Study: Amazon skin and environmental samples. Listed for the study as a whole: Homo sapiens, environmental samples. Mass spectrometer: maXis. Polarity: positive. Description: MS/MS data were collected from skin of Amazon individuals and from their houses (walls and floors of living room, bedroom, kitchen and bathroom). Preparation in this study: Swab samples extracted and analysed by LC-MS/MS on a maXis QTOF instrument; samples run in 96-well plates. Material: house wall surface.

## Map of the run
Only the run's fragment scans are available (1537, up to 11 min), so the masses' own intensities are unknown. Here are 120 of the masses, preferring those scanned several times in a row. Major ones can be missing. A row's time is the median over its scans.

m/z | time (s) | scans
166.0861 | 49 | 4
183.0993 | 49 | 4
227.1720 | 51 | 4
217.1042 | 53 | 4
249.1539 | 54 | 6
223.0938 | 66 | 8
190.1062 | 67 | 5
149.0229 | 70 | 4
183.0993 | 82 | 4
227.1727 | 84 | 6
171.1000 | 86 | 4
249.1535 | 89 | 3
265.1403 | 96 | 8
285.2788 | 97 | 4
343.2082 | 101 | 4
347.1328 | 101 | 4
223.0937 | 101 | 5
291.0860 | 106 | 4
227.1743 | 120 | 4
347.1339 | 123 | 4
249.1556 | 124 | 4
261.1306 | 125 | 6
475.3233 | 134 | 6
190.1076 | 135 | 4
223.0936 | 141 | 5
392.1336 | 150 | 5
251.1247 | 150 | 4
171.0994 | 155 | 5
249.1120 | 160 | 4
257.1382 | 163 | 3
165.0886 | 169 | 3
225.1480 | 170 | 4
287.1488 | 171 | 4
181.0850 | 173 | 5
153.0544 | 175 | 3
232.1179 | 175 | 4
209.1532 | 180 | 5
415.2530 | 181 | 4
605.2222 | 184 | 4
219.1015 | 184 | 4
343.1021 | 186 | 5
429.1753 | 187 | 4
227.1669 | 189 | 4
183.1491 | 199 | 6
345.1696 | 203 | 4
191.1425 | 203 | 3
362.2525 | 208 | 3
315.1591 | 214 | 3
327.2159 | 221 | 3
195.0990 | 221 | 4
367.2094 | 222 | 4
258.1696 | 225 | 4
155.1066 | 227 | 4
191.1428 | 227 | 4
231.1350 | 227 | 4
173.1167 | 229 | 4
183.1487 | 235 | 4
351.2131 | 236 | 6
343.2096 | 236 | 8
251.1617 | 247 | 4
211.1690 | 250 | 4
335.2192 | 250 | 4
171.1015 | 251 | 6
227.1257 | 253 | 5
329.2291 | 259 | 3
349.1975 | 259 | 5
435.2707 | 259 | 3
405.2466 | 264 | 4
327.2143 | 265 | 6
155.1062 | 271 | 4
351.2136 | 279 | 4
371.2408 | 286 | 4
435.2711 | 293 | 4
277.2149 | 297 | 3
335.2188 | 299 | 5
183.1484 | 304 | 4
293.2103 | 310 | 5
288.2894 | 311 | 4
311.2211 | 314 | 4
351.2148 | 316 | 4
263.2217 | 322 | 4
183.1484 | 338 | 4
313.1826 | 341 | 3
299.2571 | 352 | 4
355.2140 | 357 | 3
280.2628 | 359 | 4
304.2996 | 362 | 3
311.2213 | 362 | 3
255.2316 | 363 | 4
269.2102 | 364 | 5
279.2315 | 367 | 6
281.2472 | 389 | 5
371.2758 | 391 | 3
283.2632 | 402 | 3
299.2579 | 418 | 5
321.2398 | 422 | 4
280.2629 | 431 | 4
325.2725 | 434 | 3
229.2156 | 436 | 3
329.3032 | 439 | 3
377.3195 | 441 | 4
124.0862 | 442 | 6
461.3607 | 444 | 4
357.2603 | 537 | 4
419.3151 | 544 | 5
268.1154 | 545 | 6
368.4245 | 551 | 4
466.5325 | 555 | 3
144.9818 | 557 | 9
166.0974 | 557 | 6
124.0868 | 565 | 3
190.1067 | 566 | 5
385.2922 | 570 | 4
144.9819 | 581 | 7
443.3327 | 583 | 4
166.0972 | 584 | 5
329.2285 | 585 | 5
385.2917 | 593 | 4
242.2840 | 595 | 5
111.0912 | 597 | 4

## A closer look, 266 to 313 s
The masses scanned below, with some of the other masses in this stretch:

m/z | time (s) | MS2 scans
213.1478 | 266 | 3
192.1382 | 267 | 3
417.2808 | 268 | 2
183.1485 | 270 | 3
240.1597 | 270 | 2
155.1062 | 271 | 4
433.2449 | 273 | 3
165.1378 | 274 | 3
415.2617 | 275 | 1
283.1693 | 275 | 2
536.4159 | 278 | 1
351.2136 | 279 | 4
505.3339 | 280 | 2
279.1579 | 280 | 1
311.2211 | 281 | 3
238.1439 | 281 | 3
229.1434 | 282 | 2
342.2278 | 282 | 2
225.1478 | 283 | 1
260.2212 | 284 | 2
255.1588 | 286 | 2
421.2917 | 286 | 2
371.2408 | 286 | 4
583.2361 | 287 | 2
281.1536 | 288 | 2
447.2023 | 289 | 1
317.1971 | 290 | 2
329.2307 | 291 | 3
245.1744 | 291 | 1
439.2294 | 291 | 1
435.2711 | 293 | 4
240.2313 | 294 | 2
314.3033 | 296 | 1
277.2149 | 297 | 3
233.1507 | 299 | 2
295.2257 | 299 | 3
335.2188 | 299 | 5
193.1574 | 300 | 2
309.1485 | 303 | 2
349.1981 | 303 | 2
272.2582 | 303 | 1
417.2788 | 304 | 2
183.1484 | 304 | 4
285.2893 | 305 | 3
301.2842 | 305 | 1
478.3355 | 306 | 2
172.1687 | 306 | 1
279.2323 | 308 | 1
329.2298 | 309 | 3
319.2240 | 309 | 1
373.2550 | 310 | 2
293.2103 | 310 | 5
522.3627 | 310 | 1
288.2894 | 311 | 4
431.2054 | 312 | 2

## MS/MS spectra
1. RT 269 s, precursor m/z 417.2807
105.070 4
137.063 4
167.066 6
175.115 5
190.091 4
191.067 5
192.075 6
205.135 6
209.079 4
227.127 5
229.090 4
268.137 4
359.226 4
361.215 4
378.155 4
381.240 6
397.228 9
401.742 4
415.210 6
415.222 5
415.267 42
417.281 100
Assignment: By mass alone: 105.070 C8H9+. No formula scored well. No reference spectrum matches.

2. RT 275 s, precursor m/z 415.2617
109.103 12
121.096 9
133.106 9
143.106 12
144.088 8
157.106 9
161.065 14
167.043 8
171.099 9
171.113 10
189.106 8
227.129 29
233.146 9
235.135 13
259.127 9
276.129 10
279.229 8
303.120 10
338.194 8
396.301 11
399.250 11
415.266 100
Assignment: By mass alone: 121.096 C4H13N2O2+. No formula scored well. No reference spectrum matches.

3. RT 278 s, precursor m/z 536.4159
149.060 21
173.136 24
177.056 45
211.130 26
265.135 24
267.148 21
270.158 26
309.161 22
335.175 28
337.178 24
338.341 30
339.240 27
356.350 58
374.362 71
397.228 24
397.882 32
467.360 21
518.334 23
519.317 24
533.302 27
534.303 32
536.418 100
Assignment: Best ion formula, uncertain: C28H58NO8+.

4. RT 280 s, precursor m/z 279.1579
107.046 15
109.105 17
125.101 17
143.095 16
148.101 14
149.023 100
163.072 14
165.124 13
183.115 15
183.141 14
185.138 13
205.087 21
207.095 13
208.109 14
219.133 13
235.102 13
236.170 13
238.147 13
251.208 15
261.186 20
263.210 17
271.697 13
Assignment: Best ion formula, uncertain: C14H24NaO4+. A better scan would help confirm this. Some main peaks are unassigned, so the spectrum may be mixed.

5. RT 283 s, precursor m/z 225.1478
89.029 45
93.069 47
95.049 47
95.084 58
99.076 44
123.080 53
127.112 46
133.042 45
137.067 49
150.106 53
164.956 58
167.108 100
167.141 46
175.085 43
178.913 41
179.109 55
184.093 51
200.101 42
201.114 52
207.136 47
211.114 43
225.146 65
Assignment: Best ion formula, uncertain: C13H21O3+. Some main peaks are unassigned, so the spectrum may be mixed.

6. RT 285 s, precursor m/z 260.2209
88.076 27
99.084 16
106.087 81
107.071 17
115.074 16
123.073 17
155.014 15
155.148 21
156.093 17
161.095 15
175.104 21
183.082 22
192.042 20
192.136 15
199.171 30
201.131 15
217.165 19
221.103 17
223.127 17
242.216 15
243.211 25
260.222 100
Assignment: Ion formula C14H30NO3+; adduct and structure open. A better scan would help confirm this. Some main peaks are unassigned, so the spectrum may be mixed.

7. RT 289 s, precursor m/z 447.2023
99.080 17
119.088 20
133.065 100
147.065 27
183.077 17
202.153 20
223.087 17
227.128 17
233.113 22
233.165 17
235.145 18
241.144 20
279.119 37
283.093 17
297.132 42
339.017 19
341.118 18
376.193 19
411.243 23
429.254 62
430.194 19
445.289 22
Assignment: Best ion formula, uncertain: C24H31O8+. A better scan would help confirm this. Some main peaks are unassigned, so the spectrum may be mixed.

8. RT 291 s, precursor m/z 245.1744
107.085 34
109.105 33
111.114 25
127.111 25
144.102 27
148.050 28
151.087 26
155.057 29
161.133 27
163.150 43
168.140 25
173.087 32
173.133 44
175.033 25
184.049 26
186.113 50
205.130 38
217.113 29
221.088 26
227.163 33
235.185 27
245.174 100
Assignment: Best ion formula, uncertain: C13H25O4+. Some main peaks are unassigned, so the spectrum may be mixed.

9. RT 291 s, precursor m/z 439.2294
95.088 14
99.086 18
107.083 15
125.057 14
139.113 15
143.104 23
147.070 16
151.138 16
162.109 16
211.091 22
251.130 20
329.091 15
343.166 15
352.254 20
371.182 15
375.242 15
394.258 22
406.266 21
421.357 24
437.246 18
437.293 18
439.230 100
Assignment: Best ion formula, uncertain: C21H36NaO8+. This ion alone may not settle the call. Some main peaks are unassigned, so the spectrum may be mixed.

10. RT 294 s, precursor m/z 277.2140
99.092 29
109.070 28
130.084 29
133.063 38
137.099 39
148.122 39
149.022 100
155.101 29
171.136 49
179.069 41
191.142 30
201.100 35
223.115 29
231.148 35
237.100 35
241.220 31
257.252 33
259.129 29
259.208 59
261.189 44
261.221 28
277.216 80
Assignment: By mass alone: 99.092 C5H11N2+. No formula scored well. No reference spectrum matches.

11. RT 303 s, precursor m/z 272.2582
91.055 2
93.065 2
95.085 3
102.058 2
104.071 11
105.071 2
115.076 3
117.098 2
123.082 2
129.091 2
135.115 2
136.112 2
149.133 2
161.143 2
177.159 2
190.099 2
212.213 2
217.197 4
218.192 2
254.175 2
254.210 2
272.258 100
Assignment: Best ion formula, uncertain: C16H34NO2+.

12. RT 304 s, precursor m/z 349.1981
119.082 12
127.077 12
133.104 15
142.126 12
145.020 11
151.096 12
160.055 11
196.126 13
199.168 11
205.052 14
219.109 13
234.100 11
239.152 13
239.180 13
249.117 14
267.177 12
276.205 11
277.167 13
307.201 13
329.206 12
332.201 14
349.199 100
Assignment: Best ion formula, uncertain: C18H30NaO5+. This ion alone may not settle the call.

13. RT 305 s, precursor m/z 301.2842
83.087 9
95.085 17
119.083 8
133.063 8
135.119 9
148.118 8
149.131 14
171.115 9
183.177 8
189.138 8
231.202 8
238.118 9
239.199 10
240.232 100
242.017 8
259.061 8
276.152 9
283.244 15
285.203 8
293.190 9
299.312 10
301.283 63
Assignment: Best ion formula, uncertain: C17H37N2O2+. Confidence 0.76.
Candidates for C17H36N2O2 [M+H]+, with the chance of each:
- lauramidopropyl dimethylamine oxide, CCCCCCCCCCCC(=O)NCCC[N+](C)(C)[O-] (0.29)
- other (0.71)
Peak assignments:
- 95.085 C7H11+
- 240.232 C15H30NO+
- 301.283 precursor

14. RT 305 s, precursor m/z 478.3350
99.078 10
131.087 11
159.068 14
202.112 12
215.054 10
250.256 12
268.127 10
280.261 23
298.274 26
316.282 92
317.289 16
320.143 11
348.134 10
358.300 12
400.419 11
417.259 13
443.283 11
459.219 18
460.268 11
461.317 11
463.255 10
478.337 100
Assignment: Losses from the precursor: C6H10O5 to 316.282. By mass alone: 131.087 C10H11+. No formula scored well. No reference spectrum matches.

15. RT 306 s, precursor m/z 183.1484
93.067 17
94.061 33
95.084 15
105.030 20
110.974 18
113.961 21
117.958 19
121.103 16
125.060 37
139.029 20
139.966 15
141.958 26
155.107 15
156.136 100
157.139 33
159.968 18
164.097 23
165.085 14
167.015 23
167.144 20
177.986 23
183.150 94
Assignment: Best ion formula, uncertain: C10H19N2O+. A better scan would help confirm this. Some main peaks are unassigned, so the spectrum may be mixed.

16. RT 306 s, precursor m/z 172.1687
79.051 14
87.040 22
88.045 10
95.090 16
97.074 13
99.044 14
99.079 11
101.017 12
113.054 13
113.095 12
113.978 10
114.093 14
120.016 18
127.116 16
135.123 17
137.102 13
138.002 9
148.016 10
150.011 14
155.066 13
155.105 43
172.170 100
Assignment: Best ion formula, uncertain: C10H22NO+. A better scan would help confirm this. Some main peaks are unassigned, so the spectrum may be mixed.

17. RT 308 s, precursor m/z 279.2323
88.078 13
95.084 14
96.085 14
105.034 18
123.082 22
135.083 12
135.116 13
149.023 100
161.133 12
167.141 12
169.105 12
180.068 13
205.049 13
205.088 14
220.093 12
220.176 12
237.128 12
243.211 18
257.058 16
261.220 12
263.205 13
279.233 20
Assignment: Best ion formula, uncertain: C18H31O2+. Some main peaks are unassigned, so the spectrum may be mixed.

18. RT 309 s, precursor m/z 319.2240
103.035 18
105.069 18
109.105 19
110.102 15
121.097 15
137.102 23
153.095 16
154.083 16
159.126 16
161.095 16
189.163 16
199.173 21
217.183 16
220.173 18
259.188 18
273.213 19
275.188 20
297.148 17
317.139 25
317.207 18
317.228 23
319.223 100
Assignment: Ion formula C18H32NaO3+; adduct and structure open. This ion alone may not settle the call. Some main peaks are unassigned, so the spectrum may be mixed.

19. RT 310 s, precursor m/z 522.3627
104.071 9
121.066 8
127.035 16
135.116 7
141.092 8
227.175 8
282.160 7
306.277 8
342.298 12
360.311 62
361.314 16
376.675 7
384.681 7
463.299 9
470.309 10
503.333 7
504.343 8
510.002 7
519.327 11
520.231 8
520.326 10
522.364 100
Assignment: Losses from the precursor: C6H10O5 to 360.311, C6H12O6 to 342.298. By mass alone: 141.092 C8H13O2+, 135.116 C10H15+, 121.066 C8H9O+, 104.071 C4H10NO2+. No formula scored well. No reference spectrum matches.

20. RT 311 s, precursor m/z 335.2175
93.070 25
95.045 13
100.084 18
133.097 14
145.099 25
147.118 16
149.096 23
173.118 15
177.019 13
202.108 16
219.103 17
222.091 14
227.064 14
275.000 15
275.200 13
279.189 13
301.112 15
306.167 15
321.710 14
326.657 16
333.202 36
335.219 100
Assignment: Best ion formula, uncertain: C18H32NaO4+. A better scan would help confirm this.

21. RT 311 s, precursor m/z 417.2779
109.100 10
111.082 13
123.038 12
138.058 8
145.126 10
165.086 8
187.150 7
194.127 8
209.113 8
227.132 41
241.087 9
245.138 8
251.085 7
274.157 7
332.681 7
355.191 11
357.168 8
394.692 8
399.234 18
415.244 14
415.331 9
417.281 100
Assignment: No formula scored well. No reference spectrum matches.

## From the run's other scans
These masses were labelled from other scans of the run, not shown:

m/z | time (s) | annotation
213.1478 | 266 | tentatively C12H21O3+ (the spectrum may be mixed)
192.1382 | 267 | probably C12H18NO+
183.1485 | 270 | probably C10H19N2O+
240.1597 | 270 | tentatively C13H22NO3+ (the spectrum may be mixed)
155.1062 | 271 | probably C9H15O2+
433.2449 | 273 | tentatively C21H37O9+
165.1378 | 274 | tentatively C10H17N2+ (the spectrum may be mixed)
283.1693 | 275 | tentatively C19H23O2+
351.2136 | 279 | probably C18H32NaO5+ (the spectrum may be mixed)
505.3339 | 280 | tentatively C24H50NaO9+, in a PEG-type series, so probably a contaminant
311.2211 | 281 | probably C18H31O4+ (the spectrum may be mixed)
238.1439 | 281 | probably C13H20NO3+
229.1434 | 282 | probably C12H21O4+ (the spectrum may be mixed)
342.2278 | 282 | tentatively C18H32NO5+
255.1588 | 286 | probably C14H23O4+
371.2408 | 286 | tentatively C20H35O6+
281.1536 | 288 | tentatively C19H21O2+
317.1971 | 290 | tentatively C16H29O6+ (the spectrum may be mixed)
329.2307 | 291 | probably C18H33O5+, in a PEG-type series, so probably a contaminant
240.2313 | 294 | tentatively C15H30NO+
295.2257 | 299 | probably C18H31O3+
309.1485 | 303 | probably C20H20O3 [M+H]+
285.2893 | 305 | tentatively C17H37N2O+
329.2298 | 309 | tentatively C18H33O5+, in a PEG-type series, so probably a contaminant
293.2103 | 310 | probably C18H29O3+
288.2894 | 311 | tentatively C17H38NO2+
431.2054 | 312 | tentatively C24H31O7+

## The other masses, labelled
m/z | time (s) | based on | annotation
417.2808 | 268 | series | probably an ethoxylated polymer, one of a series 44.026 Da apart in neutral mass
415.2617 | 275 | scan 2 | no label
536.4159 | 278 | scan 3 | tentatively C28H58NO8+
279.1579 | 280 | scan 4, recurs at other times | tentatively C14H24NaO4+ (the spectrum may be mixed) (perhaps background, or a peak's tail)
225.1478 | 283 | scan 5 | tentatively C13H21O3+ (the spectrum may be mixed)
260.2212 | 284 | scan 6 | probably C14H30NO3+ (the spectrum may be mixed)
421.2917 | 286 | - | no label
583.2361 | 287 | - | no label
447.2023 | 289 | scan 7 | tentatively C24H31O8+ (the spectrum may be mixed)
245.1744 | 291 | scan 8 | tentatively C13H25O4+ (the spectrum may be mixed)
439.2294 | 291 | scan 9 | tentatively C21H36NaO8+ (the spectrum may be mixed)
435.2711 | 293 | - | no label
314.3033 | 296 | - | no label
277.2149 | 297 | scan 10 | no label
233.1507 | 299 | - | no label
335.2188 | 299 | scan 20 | tentatively C18H32NaO4+
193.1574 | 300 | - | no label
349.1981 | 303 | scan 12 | tentatively C18H30NaO5+
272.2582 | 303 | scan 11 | tentatively C16H34NO2+
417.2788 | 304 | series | probably an ethoxylated polymer, one of a series 44.026 Da apart in neutral mass
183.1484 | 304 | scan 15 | tentatively C10H19N2O+ (the spectrum may be mixed)
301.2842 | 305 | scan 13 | tentatively C17H37N2O2+
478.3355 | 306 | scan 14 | no label
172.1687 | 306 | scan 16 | tentatively C10H22NO+ (the spectrum may be mixed)
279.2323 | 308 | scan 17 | tentatively C18H31O2+ (the spectrum may be mixed)
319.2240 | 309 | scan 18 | probably C18H32NaO3+ (the spectrum may be mixed)
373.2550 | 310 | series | probably an ethoxylated polymer, one of a series 44.026 Da apart in neutral mass
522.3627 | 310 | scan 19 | no label